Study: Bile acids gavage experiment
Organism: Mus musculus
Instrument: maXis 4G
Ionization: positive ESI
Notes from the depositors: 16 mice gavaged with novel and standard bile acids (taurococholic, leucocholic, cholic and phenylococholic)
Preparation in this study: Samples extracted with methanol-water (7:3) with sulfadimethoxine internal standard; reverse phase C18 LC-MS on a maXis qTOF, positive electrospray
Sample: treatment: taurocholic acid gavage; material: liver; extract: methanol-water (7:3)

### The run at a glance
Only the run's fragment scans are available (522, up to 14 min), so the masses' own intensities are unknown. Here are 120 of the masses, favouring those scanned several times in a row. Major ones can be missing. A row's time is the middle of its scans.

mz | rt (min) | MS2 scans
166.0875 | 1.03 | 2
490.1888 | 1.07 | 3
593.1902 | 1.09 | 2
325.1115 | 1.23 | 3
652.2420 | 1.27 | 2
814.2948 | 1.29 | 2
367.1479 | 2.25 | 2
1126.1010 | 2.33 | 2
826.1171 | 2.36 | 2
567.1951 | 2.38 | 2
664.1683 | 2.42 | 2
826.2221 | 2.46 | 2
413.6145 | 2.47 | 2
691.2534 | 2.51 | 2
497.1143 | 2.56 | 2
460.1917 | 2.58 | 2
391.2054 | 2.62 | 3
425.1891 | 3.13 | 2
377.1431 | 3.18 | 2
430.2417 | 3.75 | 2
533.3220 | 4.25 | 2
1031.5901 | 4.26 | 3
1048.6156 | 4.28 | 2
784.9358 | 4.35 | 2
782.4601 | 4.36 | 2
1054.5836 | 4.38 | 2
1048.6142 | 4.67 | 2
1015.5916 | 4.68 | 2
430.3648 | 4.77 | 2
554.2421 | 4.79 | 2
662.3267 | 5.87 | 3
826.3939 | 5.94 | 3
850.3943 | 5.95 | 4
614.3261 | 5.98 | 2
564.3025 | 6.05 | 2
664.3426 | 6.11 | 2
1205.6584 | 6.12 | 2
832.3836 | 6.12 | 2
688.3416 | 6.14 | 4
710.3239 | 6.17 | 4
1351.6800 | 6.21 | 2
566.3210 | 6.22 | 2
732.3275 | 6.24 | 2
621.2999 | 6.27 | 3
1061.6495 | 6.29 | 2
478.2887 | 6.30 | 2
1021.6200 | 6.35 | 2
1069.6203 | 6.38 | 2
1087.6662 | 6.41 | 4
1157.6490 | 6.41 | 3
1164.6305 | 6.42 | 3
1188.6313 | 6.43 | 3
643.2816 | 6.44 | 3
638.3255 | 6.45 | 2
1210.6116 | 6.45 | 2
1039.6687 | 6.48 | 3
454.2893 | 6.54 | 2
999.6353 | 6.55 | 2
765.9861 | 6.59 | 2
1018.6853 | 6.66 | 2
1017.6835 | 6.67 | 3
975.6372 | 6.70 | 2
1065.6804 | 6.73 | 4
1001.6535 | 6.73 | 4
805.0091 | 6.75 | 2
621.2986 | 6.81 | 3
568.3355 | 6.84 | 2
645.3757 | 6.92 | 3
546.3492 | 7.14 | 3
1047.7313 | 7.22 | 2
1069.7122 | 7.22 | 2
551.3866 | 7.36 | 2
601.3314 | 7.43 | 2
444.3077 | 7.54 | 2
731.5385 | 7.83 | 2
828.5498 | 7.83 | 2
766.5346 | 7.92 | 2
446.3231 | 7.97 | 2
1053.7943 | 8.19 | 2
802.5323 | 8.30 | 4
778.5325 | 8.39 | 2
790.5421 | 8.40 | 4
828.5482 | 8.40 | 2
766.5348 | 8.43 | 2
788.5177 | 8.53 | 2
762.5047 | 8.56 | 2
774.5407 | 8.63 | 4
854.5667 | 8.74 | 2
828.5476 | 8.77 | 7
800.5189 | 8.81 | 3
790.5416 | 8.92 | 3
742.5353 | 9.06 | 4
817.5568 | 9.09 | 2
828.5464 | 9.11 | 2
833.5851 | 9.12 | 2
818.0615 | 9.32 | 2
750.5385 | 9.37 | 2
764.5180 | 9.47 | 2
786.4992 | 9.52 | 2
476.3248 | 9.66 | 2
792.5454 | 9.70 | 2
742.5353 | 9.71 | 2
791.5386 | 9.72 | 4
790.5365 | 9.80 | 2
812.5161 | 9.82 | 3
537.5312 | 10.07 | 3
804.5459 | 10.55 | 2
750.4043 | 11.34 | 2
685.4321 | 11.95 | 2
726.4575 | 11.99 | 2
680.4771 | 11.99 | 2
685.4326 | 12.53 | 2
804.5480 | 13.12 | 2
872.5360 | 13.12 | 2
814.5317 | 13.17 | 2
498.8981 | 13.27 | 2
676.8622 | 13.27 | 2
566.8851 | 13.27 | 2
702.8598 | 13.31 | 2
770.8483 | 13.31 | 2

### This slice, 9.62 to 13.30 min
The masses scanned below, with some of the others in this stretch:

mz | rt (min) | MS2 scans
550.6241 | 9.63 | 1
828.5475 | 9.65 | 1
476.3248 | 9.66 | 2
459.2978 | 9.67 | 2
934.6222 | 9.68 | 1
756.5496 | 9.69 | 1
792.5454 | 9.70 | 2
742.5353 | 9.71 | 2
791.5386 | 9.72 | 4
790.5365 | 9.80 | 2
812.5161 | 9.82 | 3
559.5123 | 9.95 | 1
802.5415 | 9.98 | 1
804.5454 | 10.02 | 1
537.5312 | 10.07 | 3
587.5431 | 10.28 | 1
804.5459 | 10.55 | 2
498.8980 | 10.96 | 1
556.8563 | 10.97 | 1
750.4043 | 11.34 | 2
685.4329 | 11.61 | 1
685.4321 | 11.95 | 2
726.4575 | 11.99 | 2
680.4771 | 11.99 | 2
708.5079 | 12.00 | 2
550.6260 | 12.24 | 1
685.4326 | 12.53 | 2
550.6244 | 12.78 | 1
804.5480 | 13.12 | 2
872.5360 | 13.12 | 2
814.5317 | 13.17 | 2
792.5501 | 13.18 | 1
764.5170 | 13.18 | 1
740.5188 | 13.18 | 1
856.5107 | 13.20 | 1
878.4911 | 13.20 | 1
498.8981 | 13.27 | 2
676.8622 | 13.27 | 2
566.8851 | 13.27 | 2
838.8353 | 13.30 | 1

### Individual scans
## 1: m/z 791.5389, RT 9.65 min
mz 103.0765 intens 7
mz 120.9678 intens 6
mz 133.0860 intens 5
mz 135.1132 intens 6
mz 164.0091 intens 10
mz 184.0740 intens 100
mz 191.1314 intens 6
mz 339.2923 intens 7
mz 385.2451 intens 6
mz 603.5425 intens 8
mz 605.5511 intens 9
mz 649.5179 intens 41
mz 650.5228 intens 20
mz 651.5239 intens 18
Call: Ion formula probably C45H77NO8P+. The selected precursor is its M+1 isotope peak.

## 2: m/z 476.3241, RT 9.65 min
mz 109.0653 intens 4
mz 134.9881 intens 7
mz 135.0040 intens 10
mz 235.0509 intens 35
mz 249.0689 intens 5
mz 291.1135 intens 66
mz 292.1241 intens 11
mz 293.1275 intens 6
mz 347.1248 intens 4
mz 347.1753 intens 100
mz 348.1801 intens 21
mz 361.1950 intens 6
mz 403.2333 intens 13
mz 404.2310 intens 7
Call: Ion formula probably C28H47NO3P+. This scan alone may not settle the call.

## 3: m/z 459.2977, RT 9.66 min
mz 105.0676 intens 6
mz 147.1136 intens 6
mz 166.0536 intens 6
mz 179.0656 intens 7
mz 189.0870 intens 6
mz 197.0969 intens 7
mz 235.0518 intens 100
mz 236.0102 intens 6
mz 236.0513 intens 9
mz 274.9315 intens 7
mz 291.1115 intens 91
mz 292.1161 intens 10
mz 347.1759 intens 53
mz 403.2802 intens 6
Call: Ion formula probably C30H39N2O2+. This ion alone may not settle the call.
Peak assignments: 147.1136 C6H15N2O2+; 197.0969 C14H13O+; 347.1759 C22H23N2O2+

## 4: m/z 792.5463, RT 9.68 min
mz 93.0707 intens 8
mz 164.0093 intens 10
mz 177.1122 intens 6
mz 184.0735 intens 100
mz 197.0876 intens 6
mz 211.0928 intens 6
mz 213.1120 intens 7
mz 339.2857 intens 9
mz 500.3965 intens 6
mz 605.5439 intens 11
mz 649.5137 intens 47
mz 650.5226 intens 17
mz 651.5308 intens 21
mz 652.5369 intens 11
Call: Ion formula probably C45H79NO8P+.
Peak assignments: 93.0707 C7H9+; 184.0735 C5H15NO4P+; 213.1120 C11H17O4+

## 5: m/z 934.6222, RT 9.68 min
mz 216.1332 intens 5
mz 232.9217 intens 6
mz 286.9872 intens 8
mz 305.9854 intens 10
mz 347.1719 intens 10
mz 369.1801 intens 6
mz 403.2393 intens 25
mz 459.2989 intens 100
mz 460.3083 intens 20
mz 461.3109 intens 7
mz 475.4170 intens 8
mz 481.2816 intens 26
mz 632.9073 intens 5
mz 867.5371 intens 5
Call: Ion formula probably C56H90NO6P2+. This ion alone may not settle the call.

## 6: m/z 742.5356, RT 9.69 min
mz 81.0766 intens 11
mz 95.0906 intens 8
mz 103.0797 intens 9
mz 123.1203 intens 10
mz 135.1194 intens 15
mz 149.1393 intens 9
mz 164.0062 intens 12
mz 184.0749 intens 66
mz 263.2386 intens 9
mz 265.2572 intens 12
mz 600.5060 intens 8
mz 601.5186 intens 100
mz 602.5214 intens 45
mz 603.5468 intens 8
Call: Composition C41H77NO8P+; not identified further.
Peak assignments: 263.2386 C18H31O+; 601.5186 C39H69O4+

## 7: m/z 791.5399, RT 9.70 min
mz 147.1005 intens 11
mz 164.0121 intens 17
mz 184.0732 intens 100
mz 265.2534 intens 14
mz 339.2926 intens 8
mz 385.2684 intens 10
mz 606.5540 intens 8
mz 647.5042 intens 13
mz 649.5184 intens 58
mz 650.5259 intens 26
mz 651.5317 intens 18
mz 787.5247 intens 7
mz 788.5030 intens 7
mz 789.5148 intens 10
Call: Ion formula probably C45H77NO8P+. The selected precursor is its M+1 isotope peak.

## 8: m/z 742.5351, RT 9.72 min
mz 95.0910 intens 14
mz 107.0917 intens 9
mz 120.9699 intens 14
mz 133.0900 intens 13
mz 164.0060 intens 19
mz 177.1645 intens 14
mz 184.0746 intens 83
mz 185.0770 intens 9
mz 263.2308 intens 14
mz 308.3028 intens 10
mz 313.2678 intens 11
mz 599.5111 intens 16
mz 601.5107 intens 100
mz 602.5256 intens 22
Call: Composition C41H77NO8P+; not identified further.
Peak assignments: 177.1645 C13H21+; 184.0746 C5H15NO4P+; 602.5256 C35H73NO4P+

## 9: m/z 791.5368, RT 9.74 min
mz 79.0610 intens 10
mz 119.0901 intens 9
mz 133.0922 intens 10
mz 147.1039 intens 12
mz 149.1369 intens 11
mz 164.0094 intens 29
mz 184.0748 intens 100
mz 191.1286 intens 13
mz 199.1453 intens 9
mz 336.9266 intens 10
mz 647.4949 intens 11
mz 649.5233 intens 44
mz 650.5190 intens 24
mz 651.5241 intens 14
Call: Composition C45H77NO8P+; not identified further. The selected precursor is its M+1 isotope peak.

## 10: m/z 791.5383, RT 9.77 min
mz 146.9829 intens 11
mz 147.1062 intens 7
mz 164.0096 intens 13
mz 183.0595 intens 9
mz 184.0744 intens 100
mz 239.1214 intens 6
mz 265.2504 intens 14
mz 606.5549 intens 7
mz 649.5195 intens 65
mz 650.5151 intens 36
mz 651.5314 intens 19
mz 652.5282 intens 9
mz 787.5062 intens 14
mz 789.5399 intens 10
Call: Ion formula probably C45H77NO8P+. Likely class: Glycerophospholipids. The selected precursor is its M+1 isotope peak.

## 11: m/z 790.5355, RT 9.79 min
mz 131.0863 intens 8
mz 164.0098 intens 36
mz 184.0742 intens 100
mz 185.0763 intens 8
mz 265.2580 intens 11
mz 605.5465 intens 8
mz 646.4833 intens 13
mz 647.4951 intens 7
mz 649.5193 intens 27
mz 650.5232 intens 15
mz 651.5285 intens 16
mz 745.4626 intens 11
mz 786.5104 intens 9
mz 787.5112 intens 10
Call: Ion formula probably C45H77NO8P+.
Peak assignments: 131.0863 C10H11+; 184.0742 C5H15NO4P+

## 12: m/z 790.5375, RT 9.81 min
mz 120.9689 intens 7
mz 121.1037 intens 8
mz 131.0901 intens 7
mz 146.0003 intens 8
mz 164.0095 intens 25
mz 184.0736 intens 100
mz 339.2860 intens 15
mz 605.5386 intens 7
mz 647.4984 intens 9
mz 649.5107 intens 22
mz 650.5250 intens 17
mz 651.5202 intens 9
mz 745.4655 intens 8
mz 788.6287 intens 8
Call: Ion formula probably C45H77NO8P+. This scan alone may not settle the call.
Peak assignments: 120.9689 C2H2O4P+; 146.0003 C4H5NO3P+; 184.0736 C5H15NO4P+

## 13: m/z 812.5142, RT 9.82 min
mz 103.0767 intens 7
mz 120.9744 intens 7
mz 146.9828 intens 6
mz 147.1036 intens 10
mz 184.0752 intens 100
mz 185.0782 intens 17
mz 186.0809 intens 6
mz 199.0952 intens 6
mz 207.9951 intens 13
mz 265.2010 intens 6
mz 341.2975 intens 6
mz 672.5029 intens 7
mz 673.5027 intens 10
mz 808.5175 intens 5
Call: Probably PE 42:10, C47H74NO8P, as [M+H]+. This scan alone may not settle the call.
Peak assignments: 184.0752 C12H10NO+; 265.2010 C13H29O5+; 672.5029 C44H66NO4+

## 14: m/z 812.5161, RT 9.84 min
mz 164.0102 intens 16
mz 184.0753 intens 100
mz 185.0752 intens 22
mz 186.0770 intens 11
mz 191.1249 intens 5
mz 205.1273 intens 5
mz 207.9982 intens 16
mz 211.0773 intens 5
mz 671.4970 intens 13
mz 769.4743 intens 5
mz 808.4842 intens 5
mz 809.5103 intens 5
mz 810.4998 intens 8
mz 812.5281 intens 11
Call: Composition C47H75NO8P+; not identified further.
Peak assignments: 164.0102 C4H7NO4P+; 184.0753 C12H10NO+; 812.5281 precursor

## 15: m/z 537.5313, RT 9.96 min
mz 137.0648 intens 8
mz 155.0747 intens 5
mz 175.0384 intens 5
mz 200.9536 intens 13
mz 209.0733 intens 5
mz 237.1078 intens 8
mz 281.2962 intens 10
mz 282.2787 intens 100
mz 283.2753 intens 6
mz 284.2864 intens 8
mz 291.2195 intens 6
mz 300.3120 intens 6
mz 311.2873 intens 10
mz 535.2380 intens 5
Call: Ion C34H69N2O2+, likely [M+H]+ of C34H68N2O2; structure open.
Peak assignments: 281.2962 C18H37N2+; 282.2787 C18H36NO+; 283.2753 C17H35N2O+
Chance of each structure for C34H68N2O2 [M+H]+: N-[2-(hexadecanoylamino)ethyl]hexadecanamide, CCCCCCCCCCCCCCCC(=O)NCCNC(=O)CCCCCCCCCCCCCCC (0.40); 2-hexyl-N-[2-(2-hexyldecanoylamino)ethyl]decanamide, CCCCCCCCC(CCCCCC)C(=O)NCCNC(=O)C(CCCCCC)CCCCCCCC (0.05); not listed (0.55)

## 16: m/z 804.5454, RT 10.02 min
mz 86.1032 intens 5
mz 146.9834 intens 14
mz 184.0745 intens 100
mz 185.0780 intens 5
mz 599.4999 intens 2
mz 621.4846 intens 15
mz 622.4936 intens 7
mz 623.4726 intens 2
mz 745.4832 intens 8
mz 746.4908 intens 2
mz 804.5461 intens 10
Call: Lipid PC 38:7 (C46H78NO8P, [M+H]+); chains and positions are not fixed.
Peak assignments: 184.0745 C5H15NO4P+; 621.4846 C34H70O7P+; 745.4832 C43H70O8P+; 804.5461 precursor

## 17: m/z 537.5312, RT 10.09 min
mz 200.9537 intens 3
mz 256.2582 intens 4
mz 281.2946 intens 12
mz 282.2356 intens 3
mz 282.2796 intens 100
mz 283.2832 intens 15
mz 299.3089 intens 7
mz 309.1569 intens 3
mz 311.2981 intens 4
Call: Tentatively N-[2-(hexadecanoylamino)ethyl]hexadecanamide, CCCCCCCCCCCCCCCC(=O)NCCNC(=O)CCCCCCCCCCCCCCC or a related isomer (C34H68N2O2, [M+H]+). This scan alone may not settle the call.
Peak assignments: 281.2946 C18H37N2+; 282.2796 C18H36NO+

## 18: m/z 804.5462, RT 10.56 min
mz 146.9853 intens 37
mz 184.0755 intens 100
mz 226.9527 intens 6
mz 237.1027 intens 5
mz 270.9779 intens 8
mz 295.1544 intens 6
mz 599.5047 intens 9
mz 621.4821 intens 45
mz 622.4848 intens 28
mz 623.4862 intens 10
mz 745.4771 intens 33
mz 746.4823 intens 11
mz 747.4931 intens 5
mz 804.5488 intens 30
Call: Composition C44H80NNaO8P+; not identified further.
Peak assignments: 146.9853 C4H4O4P+; 184.0755 C12H10NO+; 295.1544 C16H23O5+; 745.4771 C41H71NaO8P+; 747.4931 C41H73NaO8P+; 804.5488 precursor

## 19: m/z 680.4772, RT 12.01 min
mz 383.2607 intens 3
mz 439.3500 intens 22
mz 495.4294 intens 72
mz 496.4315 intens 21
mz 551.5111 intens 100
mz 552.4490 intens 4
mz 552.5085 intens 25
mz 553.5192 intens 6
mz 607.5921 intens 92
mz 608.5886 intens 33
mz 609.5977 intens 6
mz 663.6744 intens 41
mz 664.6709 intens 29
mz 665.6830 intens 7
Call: Ion formula probably C42H67NO4P+. This scan alone may not settle the call.

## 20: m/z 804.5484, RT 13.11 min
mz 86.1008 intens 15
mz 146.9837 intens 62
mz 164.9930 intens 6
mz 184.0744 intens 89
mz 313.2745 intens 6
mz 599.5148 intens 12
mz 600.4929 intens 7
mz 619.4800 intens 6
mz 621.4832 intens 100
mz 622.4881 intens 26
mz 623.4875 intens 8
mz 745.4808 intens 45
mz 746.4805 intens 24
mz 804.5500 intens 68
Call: Ion C44H80NNaO8P+, likely [M+Na]+ of C44H80NO8P; structure open. Likely class: Glycerophospholipids.
Peak assignments: 146.9837 C4H4O4P+; 164.9930 C2H7NaO5P+; 313.2745 C19H37O3+; 745.4808 C41H71NaO8P+; 804.5500 precursor

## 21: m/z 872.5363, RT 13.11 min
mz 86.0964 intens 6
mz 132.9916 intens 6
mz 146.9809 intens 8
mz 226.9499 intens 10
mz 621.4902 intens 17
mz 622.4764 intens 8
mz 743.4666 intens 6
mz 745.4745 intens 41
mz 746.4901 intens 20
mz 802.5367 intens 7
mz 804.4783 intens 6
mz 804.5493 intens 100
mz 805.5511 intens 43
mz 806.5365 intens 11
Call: Ion formula probably C47H80NNaO10P+. This ion alone may not settle the call.
Peak assignments: 86.0964 C5H12N+; 804.4783 C42H72NNaO10P+

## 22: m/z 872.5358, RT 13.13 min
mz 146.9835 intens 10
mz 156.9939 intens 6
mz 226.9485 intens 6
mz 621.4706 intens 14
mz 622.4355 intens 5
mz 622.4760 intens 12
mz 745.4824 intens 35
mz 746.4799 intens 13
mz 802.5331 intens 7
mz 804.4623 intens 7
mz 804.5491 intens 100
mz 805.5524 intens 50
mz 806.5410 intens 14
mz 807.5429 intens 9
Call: Ion formula probably C47H80NNaO10P+. This ion alone may not settle the call.
Peak assignments: 802.5331 C44H78NNaO8P+

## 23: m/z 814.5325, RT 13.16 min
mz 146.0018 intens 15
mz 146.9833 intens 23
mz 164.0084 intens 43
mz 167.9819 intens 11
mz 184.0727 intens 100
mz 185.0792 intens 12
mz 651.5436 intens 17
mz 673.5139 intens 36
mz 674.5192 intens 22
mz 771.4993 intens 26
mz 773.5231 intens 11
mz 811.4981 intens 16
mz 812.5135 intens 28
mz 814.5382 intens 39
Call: Ion formula probably C47H77NO8P+. This scan alone may not settle the call.
Peak assignments: 771.4993 C45H72O8P+; 814.5382 precursor

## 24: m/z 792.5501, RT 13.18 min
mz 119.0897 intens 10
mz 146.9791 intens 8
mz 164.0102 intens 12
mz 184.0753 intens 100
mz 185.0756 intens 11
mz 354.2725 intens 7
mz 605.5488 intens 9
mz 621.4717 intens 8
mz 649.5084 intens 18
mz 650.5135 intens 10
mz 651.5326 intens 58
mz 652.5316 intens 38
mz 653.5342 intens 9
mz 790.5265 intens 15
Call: Composition C45H79NO8P+; not identified further.
Peak assignments: 164.0102 C4H7NO4P+; 184.0753 C12H10NO+; 605.5488 C39H73O4+

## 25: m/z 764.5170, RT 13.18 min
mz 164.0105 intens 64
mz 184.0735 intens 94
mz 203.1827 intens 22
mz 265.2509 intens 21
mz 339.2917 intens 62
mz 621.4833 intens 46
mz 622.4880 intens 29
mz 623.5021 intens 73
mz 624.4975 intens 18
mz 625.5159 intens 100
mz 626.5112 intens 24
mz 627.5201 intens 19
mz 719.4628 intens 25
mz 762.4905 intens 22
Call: Ion formula probably C43H75NO8P+.

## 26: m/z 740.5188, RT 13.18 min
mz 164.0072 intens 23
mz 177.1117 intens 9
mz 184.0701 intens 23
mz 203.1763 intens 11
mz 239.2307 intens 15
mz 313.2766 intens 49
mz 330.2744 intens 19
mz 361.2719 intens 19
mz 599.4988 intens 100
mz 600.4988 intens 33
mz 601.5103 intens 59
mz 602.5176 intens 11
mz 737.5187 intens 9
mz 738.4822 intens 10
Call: Composition C41H75NO8P+; not identified further.
Peak assignments: 313.2766 C22H35N+•; 600.4988 C38H66NO4+; 602.5176 C38H68NO4+

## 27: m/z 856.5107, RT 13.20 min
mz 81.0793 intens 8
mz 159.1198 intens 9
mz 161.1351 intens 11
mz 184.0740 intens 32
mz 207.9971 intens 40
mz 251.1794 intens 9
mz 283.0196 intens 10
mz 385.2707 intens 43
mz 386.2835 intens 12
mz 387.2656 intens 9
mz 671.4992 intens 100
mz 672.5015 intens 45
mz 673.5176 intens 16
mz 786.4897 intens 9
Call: A weak lead: PS 42:10, C48H74NO10P, [M+H]+. This ion alone may not settle the call.
Peak assignments: 184.0740 C5H15NO4P+; 251.1794 C19H23+; 385.2707 C18H42O6P+; 387.2656 C21H40O4P+; 673.5176 C45H69O4+

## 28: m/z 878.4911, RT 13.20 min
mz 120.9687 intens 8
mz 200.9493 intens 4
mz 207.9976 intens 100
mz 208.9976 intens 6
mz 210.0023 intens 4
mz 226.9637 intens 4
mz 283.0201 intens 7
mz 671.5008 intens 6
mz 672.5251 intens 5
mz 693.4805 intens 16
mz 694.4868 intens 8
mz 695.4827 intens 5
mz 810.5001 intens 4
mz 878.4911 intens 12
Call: Appears at about the same time as scan 27, and the two masses fit one molecule, C48H74NO10P, as [M+H]+ there and [M+Na]+ here. Probably PS 42:10, C48H74NO10P, as [M+Na]+. This scan alone may not settle the call.
Peak assignments: 120.9687 C2H2O4P+; 207.9976 C3H8NNaO6P+; 208.9976 C7H7NaO4P+; 283.0201 C6H13NaO9P+; 878.4911 precursor

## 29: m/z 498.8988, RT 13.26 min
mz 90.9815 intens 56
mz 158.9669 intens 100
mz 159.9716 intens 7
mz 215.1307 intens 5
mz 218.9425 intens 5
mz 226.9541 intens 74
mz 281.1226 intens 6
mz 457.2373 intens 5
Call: Likely salt cluster ion.

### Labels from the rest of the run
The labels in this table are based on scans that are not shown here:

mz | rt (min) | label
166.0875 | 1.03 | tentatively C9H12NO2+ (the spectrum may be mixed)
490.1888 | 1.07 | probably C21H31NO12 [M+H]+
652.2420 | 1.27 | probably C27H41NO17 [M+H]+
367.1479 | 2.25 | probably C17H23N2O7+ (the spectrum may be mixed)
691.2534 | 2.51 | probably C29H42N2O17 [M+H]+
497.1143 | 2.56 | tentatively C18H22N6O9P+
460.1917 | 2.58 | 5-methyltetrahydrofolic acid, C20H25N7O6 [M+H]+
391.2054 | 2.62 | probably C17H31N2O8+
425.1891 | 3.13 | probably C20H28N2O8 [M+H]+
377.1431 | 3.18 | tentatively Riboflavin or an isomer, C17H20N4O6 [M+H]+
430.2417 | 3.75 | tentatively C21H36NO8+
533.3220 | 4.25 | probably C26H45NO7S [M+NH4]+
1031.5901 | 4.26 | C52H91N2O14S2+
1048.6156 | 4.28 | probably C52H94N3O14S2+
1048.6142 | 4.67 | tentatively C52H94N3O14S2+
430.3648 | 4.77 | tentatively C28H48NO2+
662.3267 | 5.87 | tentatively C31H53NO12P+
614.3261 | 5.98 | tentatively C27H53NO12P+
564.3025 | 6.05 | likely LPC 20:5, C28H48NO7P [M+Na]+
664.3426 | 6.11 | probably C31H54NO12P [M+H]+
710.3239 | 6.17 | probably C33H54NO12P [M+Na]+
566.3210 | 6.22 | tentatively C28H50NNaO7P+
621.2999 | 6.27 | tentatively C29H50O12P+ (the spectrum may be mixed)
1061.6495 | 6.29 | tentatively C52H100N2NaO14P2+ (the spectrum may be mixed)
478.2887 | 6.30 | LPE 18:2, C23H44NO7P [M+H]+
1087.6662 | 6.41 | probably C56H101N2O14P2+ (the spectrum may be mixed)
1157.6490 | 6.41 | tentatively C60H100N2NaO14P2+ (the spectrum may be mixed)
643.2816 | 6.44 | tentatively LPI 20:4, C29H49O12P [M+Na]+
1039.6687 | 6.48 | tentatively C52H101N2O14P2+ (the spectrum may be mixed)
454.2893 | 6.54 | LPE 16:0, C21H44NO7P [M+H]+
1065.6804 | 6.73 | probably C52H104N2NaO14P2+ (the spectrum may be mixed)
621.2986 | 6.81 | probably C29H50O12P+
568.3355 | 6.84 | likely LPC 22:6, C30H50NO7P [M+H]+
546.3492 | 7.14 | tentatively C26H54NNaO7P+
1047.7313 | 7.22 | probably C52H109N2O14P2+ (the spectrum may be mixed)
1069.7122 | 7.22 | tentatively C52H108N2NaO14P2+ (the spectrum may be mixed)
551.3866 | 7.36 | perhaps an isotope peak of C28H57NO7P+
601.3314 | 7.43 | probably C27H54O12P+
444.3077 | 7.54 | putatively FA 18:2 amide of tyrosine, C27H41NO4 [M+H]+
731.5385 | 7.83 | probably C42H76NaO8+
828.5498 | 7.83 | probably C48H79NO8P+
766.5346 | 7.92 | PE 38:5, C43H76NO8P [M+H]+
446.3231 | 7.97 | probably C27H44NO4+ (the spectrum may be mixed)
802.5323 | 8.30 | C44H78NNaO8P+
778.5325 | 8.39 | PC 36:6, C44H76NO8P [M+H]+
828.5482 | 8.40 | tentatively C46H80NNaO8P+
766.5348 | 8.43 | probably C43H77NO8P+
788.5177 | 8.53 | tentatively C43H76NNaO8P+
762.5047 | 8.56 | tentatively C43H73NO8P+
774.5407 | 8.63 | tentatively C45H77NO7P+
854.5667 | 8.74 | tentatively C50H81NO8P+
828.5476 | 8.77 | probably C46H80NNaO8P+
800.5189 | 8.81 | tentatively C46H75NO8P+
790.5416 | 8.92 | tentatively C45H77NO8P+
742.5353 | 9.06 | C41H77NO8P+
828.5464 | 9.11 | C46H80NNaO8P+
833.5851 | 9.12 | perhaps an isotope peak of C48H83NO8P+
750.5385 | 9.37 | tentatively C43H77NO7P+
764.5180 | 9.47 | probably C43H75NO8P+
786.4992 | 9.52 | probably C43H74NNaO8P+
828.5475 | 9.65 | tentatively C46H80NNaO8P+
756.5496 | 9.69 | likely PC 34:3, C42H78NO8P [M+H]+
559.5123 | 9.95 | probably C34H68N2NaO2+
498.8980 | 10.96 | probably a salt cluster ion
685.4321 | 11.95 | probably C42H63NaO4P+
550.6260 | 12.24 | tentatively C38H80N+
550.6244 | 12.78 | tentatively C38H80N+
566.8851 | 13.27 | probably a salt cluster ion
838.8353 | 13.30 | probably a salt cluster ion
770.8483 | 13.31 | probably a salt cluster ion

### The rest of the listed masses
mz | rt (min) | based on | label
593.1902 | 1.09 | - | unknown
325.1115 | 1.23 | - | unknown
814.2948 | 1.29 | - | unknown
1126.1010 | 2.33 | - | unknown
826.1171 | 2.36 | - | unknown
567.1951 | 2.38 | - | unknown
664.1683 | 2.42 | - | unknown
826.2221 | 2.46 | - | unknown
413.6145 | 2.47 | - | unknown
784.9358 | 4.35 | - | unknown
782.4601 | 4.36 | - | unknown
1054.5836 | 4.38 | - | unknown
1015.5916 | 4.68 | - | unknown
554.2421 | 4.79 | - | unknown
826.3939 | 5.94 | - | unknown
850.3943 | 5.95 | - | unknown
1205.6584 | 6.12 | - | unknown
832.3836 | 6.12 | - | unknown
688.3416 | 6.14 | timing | probably [M+H]+ of the molecule that gives 710.3239 (C33H54NO12P)
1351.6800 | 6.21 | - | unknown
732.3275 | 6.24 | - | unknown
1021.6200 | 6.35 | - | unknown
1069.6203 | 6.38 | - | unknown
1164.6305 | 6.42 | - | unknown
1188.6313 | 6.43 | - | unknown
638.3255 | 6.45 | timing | probably [M+NH4]+ of the molecule that gives 643.2816 (tentatively LPI 20:4)
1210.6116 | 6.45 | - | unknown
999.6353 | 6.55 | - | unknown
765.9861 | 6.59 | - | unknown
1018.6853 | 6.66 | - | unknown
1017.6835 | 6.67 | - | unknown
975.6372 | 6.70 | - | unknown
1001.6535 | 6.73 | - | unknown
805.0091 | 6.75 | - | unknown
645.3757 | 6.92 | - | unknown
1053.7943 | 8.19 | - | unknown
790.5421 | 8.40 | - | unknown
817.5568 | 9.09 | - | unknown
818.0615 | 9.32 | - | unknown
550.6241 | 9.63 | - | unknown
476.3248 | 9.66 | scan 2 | tentatively C28H47NO3P+
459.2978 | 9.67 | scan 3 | tentatively C30H39N2O2+
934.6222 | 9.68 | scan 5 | tentatively C56H90NO6P2+
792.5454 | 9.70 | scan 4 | tentatively C45H79NO8P+
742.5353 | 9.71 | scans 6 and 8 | C41H77NO8P+
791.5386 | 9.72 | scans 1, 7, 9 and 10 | perhaps an isotope peak of C45H77NO8P+
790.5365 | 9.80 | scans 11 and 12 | tentatively C45H77NO8P+
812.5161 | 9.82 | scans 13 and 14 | likely PE 42:10, C47H74NO8P [M+H]+
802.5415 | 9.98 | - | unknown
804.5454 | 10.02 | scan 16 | PC 38:7, C46H78NO8P [M+H]+
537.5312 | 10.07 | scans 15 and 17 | tentatively N-[2-(hexadecanoylamino)ethyl]hexadecanamide or an isomer, C34H68N2O2 [M+H]+, usually a lab contaminant
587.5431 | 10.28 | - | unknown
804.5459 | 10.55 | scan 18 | C44H80NNaO8P+
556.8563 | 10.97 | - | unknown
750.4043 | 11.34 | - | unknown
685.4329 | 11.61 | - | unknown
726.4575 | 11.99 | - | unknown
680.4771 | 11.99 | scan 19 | tentatively C42H67NO4P+
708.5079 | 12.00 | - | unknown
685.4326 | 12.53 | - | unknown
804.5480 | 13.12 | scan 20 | probably C44H80NO8P [M+Na]+
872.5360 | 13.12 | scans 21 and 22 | tentatively C47H80NNaO10P+
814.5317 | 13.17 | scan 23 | tentatively C47H77NO8P+
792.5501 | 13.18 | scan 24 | C45H79NO8P+
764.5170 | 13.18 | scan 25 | tentatively C43H75NO8P+
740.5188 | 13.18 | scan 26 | C41H75NO8P+
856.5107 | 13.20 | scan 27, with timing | probably [M+H]+ of the molecule that gives 878.4911 (likely PS 42:10)
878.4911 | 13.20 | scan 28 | likely PS 42:10, C48H74NO10P [M+Na]+
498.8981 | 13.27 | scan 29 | probably a salt cluster ion
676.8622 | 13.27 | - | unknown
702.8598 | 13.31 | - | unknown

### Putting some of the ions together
- At 6.17 min, 2 masses probably come from one molecule, C33H54NO12P: 710.3239 [M+Na]+ and 688.3416 [M+H]+.
- At 6.44 min, 2 masses probably come from one molecule, tentatively LPI 20:4 (C29H49O12P): 643.2816 [M+Na]+ and 638.3255 [M+NH4]+.
- At 13.20 min, 2 masses probably come from one molecule, likely PS 42:10 (C48H74NO10P): 878.4911 [M+Na]+ and 856.5107 [M+H]+.